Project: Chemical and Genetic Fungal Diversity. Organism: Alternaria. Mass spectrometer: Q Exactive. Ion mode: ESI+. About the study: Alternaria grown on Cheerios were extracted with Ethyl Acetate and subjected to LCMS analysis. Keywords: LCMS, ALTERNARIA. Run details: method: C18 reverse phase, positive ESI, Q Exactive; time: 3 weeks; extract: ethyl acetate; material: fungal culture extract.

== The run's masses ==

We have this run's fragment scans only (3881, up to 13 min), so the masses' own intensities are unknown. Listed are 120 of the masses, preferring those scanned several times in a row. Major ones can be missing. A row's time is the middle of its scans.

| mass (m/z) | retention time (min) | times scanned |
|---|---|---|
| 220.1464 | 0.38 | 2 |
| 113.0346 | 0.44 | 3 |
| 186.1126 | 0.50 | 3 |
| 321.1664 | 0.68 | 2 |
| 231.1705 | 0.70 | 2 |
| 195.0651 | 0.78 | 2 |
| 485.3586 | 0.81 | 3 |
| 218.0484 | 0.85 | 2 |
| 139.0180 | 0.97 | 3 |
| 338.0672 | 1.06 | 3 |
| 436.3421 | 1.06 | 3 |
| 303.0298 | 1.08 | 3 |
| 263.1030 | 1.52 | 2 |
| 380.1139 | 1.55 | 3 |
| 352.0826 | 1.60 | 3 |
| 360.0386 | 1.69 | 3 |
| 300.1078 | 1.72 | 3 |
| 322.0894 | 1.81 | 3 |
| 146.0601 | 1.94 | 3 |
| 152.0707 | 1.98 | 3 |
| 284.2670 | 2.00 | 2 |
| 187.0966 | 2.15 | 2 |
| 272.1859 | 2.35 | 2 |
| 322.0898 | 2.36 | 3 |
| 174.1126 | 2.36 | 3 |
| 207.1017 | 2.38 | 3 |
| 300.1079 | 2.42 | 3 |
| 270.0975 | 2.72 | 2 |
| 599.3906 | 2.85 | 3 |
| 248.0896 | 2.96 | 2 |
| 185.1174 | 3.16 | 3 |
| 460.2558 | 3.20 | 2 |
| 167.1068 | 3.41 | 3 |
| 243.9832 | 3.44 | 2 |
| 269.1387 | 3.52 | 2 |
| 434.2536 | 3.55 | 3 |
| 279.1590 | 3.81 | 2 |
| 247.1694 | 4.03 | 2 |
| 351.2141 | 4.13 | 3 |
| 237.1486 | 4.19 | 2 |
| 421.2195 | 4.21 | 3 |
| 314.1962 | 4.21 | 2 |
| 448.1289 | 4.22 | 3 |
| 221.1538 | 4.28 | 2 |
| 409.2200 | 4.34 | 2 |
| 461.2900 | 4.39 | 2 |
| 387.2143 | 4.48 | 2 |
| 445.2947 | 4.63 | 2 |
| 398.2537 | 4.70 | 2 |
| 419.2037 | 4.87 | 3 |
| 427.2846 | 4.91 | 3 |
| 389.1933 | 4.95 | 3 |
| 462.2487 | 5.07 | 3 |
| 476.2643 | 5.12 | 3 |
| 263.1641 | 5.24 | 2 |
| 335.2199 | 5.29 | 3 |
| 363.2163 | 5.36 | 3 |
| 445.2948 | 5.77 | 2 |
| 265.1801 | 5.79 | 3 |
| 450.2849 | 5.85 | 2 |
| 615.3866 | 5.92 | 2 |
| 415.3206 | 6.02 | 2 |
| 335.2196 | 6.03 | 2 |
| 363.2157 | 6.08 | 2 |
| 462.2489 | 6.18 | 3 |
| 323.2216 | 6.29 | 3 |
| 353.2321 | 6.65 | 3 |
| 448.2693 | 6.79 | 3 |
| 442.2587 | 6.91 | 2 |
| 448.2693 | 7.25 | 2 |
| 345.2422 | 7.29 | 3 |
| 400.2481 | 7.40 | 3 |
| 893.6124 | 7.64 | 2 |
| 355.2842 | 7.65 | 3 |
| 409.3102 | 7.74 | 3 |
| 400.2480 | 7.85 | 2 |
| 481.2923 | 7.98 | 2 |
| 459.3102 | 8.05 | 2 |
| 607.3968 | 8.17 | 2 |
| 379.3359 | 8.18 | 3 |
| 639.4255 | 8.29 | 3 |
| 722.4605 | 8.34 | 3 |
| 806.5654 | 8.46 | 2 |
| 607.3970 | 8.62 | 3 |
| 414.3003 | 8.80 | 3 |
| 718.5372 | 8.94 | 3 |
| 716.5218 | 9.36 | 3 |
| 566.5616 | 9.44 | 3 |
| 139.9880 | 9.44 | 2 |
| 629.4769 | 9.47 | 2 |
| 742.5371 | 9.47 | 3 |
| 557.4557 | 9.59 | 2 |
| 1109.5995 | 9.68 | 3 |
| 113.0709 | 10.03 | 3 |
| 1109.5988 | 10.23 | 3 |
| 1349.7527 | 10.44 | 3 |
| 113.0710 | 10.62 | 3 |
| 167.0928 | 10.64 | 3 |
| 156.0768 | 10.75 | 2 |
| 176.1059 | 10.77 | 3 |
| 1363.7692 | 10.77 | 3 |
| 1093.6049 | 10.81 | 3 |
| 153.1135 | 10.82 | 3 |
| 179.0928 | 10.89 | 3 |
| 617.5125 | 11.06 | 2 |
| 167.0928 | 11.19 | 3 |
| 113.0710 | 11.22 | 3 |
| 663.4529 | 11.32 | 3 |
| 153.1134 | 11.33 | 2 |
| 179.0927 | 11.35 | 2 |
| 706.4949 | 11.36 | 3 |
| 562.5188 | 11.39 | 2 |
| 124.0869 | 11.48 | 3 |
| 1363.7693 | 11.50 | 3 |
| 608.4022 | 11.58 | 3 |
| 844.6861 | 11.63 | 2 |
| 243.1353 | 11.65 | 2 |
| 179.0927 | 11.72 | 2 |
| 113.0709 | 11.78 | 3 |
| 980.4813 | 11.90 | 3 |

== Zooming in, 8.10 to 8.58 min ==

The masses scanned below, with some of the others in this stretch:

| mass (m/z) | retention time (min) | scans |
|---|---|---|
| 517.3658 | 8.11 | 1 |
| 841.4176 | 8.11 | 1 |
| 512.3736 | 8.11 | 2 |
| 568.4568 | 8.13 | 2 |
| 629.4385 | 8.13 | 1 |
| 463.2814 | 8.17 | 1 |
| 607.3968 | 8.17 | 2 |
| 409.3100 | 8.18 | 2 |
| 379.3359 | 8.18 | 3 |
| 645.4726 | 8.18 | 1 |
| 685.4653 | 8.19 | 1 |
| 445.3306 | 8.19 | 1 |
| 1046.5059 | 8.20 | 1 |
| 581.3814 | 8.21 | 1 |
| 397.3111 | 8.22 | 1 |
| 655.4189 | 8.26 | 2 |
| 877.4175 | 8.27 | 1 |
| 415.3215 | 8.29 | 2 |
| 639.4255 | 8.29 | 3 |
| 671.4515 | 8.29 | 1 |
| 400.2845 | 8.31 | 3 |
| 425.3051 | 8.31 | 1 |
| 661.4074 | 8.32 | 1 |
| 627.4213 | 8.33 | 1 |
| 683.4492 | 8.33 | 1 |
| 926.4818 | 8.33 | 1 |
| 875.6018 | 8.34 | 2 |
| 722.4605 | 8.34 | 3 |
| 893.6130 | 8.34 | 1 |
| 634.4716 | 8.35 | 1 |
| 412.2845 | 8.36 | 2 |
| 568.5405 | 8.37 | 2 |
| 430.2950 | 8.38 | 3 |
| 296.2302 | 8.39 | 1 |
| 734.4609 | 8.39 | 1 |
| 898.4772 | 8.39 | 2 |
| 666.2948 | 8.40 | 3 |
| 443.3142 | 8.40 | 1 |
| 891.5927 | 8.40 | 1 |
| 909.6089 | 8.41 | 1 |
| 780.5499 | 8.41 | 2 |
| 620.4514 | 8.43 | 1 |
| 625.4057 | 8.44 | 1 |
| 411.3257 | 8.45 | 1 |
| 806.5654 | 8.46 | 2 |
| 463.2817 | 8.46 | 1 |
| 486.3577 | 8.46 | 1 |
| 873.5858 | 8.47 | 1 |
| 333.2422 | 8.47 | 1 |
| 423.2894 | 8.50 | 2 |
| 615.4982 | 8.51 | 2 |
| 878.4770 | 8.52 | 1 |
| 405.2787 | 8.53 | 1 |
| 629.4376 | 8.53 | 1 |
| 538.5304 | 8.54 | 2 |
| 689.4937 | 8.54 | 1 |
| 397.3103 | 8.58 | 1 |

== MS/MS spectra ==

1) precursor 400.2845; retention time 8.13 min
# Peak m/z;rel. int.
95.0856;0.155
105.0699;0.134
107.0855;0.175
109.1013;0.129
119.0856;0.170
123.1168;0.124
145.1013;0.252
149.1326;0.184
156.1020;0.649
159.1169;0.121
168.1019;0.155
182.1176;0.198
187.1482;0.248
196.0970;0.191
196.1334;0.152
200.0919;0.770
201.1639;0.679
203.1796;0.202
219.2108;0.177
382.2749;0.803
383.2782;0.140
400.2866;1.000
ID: C25H38NO3+; most likely C25H37NO3 as [M+H]+. No structure assigned.
Candidates for C25H37NO3 [M+H]+, with the chance of each:
- CC=C(C)C1C(C)=CC2CCCC(C)C2C1C(=O)C1=C(O)C(C(C)C)N(C)C1=O: 0.42
- CC=C(C)C1C(C)=CC2CCCC(C)C2C1C(O)=C1C(=O)NC(C(C)CC)C1=O (in silico): 0.04
- not listed: 0.54

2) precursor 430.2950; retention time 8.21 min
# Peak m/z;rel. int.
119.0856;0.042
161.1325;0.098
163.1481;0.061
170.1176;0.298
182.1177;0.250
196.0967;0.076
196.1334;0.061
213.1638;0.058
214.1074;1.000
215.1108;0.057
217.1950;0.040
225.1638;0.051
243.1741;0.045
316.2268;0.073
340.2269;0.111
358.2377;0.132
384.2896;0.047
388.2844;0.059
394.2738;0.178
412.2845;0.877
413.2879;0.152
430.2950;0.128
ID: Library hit: CCC(C)c1c(O)c(C(=O)C2C3C(C)CC(C)CC3C=CC2C2(C)OC2C)c(O)n1C; C26H39NO4; [M+H]+.

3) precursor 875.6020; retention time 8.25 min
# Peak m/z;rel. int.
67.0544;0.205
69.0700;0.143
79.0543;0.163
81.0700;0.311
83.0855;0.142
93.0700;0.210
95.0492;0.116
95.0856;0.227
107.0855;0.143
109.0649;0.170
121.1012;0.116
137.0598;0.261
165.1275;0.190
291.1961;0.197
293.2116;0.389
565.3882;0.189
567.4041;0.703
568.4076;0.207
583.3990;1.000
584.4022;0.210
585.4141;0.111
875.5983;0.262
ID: Small ions: 137.0598 C8H9O2+, 95.0856 C7H11+, 93.0700 C7H9+, 81.0700 C6H9+, 67.0544 C5H7+. No formula scored well. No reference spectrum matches.

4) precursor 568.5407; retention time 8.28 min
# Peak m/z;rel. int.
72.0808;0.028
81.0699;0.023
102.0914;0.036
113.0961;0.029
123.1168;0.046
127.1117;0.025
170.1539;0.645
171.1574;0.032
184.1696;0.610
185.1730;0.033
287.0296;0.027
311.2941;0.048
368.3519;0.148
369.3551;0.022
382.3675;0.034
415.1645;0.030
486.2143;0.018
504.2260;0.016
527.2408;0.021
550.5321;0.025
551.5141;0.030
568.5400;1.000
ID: Ion C34H70N3O3+; neutral C34H69N3O3, RDBE 2; structure open.

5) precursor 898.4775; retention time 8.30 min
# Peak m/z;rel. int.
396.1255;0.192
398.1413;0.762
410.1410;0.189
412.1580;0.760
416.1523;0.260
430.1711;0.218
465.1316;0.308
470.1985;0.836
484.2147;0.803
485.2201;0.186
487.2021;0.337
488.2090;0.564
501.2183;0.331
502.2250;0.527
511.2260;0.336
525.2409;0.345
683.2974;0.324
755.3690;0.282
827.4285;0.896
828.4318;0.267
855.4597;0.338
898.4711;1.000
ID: No formula scored well. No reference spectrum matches.

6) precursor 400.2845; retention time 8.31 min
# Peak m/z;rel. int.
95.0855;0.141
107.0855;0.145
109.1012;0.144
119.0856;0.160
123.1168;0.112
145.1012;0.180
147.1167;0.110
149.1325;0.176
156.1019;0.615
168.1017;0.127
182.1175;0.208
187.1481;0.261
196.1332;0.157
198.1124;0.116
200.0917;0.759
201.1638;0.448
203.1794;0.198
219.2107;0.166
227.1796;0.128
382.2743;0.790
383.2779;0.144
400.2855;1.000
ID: C25H38NO3+; most likely C25H37NO3 as [M+H]+. No structure assigned.
Candidates for C25H37NO3 [M+H]+, with the chance of each:
- CC=C(C)C1C(C)=CC2CCCC(C)C2C1C(=O)C1=C(O)C(C(C)C)N(C)C1=O: 0.42
- CC=C(C)C1C(C)=CC2CCCC(C)C2C1C(O)=C1C(=O)NC(C(C)CC)C1=O (in silico): 0.04
- not listed: 0.54

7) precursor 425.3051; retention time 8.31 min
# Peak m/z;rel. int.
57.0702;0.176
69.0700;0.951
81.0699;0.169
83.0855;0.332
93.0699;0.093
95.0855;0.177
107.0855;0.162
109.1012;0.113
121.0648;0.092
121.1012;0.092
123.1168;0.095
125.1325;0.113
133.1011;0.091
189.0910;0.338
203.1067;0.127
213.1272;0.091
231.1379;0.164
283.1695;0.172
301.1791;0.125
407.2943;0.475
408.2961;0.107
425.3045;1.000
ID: Composition C28H41O3+; not identified further.

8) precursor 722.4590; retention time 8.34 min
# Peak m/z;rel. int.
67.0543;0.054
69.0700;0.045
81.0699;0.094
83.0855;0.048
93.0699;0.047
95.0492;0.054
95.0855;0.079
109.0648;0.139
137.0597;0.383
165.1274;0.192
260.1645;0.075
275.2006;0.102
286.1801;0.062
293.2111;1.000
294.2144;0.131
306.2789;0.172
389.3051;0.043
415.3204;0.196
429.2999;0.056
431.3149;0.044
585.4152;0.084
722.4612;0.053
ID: Small ions: 165.1274 C11H17O+, 109.0648 C7H9O+, 95.0855 C7H11+, 95.0492 C6H7O+, 81.0699 C6H9+. Ranked ion formulas (unconfirmed): C38H64N3O10+ 0.12. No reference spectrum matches.

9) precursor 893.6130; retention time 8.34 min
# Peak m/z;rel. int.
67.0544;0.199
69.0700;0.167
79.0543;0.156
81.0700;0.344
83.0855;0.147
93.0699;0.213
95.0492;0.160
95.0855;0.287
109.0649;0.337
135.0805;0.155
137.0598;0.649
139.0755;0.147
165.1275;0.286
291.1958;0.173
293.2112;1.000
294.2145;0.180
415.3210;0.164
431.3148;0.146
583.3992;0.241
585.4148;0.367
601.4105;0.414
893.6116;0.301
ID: Small ions: 165.1275 C11H17O+, 109.0649 C7H9O+, 95.0855 C7H11+, 93.0699 C7H9+, 81.0700 C6H9+. No formula scored well. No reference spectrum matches.

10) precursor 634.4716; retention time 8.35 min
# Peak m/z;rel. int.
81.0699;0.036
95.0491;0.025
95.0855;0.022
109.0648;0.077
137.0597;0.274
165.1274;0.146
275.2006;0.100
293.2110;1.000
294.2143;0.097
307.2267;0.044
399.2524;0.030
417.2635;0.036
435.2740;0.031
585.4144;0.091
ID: Small ions: 165.1274 C11H17O+, 109.0648 C7H9O+. No formula scored well. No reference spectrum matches.

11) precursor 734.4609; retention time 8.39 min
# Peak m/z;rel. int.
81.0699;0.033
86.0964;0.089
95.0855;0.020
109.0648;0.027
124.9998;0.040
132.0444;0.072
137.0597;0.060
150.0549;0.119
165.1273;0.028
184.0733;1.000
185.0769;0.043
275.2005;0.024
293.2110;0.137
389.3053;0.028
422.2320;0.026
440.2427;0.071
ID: Tentative composition C37H69NO11P+.

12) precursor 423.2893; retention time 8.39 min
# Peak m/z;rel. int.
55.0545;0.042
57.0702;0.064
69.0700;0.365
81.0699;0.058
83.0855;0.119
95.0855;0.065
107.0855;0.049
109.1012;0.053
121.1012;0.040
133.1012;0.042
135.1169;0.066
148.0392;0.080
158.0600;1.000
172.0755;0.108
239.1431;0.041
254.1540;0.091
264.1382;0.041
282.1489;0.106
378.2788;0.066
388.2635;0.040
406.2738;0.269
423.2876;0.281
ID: Composition C28H39O3+; not identified further. A better scan would help confirm this. Some main peaks are unassigned, so the spectrum may be mixed.

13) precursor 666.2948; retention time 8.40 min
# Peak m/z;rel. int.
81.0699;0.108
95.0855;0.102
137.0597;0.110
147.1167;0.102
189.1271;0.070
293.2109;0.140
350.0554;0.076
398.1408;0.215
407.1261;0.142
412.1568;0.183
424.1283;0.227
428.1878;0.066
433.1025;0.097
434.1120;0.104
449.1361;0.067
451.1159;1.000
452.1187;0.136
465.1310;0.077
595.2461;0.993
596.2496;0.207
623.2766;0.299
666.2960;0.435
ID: Small ions: 147.1167 C11H15+, 95.0855 C7H11+, 81.0699 C6H9+. No formula scored well. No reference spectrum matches.

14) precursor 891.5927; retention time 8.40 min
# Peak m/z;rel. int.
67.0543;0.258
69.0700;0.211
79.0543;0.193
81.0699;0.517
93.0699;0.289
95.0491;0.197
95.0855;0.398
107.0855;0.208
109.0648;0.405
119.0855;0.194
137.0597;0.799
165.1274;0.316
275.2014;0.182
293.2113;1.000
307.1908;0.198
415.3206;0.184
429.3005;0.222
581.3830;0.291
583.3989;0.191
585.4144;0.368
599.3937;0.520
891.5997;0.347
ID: Small ions: 165.1274 C11H17O+, 109.0648 C7H9O+, 95.0855 C7H11+, 93.0699 C7H9+, 81.0699 C6H9+. No formula scored well. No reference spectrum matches.

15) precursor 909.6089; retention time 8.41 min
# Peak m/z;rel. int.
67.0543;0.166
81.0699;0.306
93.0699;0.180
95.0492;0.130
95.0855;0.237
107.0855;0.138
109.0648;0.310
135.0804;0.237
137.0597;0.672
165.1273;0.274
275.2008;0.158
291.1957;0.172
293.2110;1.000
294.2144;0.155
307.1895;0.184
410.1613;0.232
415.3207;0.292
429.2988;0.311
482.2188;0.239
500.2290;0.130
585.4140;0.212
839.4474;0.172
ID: Small ions: 165.1273 C11H17O+, 135.0804 C9H11O+, 109.0648 C7H9O+, 95.0855 C7H11+, 81.0699 C6H9+. No formula scored well. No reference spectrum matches.

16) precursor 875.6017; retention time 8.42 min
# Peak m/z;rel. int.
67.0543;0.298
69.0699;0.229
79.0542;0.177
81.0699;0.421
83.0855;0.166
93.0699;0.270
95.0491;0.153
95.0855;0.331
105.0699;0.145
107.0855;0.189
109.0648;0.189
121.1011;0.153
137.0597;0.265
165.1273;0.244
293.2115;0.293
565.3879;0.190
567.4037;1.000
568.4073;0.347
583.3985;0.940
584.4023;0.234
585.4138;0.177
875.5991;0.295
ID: Small ions: 165.1273 C11H17O+, 95.0855 C7H11+, 93.0699 C7H9+, 81.0699 C6H9+, 67.0543 C5H7+. No formula scored well. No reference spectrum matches.

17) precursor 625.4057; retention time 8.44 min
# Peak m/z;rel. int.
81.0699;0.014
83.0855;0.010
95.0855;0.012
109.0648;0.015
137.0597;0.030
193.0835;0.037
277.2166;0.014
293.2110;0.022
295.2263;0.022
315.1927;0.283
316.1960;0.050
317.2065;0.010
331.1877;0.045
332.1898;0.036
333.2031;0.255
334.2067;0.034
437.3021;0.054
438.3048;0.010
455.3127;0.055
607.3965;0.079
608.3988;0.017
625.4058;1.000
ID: Losses from the precursor: H2O to 607.3965. Small ions: 109.0648 C7H9O+. No formula scored well. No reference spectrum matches.

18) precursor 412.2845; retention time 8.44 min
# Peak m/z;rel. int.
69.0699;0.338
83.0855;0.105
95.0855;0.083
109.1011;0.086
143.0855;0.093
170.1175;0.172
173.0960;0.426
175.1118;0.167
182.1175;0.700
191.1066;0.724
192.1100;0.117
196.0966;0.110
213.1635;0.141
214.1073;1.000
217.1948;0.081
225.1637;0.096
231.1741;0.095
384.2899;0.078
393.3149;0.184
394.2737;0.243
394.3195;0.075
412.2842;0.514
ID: Losses from the precursor: H2O to 394.2737. C26H38NO3+; most likely C26H37NO3 as [M+H]+. No structure assigned.

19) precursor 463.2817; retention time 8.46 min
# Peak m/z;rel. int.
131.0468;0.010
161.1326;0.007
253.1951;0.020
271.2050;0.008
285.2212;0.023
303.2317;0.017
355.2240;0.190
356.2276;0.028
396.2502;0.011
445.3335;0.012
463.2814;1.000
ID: C28H40NaO4+; most likely C28H40O4 as [M+Na]+. No structure assigned.
Candidates for C28H40O4 [M+Na]+, with the chance of each:
- Jiangxienone, CC(C)C(C)C=CC(C)C1CCC2C(=CC(=O)OC3(C)CCC=CC3=O)C(=O)CCC21C: 0.43
- not listed: 0.57

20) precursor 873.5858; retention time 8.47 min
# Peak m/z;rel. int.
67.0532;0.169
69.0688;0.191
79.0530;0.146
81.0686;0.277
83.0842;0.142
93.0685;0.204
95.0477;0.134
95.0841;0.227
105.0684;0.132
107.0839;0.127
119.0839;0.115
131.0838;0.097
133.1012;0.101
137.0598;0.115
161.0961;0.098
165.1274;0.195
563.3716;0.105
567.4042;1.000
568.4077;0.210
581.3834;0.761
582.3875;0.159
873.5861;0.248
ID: Small ions: 165.1274 C11H17O+, 137.0598 C8H9O2+. No formula scored well. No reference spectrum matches.

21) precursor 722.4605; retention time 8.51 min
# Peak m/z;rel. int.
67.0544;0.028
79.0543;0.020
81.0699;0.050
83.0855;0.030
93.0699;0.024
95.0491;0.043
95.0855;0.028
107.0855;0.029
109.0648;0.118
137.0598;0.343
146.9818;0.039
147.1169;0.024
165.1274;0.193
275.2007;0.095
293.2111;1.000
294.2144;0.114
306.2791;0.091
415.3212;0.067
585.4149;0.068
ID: Small ions: 165.1274 C11H17O+, 109.0648 C7H9O+. No formula scored well. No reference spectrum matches.

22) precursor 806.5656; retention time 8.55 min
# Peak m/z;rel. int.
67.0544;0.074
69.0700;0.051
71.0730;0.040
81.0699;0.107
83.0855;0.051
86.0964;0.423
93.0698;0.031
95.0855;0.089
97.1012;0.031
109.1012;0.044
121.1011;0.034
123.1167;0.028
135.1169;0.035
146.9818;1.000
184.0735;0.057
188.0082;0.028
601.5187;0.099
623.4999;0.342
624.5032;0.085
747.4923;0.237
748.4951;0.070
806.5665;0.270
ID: Losses from the precursor: C3H9N to 747.4923. C44H82NNaO8P+; most likely C44H82NO8P as [M+Na]+. No structure assigned.

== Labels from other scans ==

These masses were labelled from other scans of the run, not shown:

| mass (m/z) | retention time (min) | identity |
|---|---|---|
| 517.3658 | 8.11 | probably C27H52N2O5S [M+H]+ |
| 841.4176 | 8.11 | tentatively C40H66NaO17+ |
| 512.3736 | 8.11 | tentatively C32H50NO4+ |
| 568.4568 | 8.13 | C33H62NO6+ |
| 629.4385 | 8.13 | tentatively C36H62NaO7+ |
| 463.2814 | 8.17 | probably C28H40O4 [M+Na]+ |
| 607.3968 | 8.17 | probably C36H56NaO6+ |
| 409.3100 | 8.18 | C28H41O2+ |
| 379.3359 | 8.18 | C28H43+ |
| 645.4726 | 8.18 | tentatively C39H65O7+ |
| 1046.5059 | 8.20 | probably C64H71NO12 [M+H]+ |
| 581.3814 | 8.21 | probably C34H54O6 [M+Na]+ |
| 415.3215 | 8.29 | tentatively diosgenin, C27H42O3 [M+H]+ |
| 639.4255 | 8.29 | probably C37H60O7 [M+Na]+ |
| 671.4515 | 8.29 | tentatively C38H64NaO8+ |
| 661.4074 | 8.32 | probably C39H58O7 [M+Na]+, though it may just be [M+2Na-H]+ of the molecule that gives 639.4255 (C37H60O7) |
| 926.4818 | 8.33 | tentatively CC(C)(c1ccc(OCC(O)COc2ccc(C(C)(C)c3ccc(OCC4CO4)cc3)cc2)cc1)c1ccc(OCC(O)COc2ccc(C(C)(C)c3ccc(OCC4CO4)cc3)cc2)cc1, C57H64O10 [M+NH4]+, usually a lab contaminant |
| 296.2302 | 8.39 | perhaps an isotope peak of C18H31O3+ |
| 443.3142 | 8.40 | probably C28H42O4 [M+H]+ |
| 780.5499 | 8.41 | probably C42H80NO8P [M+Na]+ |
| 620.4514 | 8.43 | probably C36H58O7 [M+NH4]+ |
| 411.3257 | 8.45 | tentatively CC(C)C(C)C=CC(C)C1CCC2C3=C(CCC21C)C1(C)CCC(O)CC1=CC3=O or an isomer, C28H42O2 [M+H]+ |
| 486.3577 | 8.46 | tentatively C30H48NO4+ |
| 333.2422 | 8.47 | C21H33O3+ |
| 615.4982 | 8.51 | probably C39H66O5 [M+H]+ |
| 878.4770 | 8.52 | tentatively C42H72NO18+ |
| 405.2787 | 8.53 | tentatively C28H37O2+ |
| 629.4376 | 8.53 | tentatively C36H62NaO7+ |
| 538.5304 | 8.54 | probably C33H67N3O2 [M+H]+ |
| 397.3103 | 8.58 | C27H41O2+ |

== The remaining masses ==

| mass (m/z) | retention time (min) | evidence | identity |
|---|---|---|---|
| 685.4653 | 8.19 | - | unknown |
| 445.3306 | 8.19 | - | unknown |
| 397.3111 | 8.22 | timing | probably [M+H-H2O]+ of the molecule that gives 415.3215 (tentatively diosgenin) |
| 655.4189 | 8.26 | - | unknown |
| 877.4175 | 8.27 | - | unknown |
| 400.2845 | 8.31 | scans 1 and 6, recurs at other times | probably C25H37NO3 [M+H]+ (perhaps background, or a peak's tail) |
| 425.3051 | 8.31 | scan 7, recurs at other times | C28H41O3+ (perhaps background, or a peak's tail) |
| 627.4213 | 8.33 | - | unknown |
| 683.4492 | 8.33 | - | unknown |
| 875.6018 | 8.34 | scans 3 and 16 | unknown |
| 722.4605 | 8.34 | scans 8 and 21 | unknown |
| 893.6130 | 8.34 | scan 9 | unknown |
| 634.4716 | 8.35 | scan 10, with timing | probably [M+NH4]+ of the molecule that gives 639.4255 (C37H60O7) |
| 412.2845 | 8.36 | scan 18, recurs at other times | probably C26H37NO3 [M+H]+ (perhaps background, or a peak's tail) |
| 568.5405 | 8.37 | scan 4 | C34H70N3O3+ |
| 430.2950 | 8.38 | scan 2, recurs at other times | putatively CCC(C)c1c(O)c(C(=O)C2C3C(C)CC(C)CC3C=CC2C2(C)OC2C)c(O)n1C, C26H39NO4 [M+H]+ (perhaps background, or a peak's tail) |
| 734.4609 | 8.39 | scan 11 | tentatively C37H69NO11P+ |
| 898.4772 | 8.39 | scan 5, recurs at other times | unknown (perhaps background, or a peak's tail) |
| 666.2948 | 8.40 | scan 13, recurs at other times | unknown (perhaps background, or a peak's tail) |
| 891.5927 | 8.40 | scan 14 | unknown |
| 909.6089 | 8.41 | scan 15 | unknown |
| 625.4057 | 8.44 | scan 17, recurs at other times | unknown (perhaps background, or a peak's tail) |
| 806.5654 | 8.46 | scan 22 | probably C44H82NO8P [M+Na]+ |
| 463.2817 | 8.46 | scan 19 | probably C28H40O4 [M+Na]+ |
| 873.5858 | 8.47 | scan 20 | unknown |
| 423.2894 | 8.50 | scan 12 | probably C28H39O3+ (the spectrum may be mixed) |
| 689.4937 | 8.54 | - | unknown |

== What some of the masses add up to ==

- At 8.29 min, 2 masses probably come from one molecule, tentatively diosgenin (C27H42O3): 415.3215 [M+H]+ and 397.3111 [M+H-H2O]+.
- At 8.29 min, 2 masses probably come from one molecule, C37H60O7: 639.4255 [M+Na]+ and 634.4716 [M+NH4]+.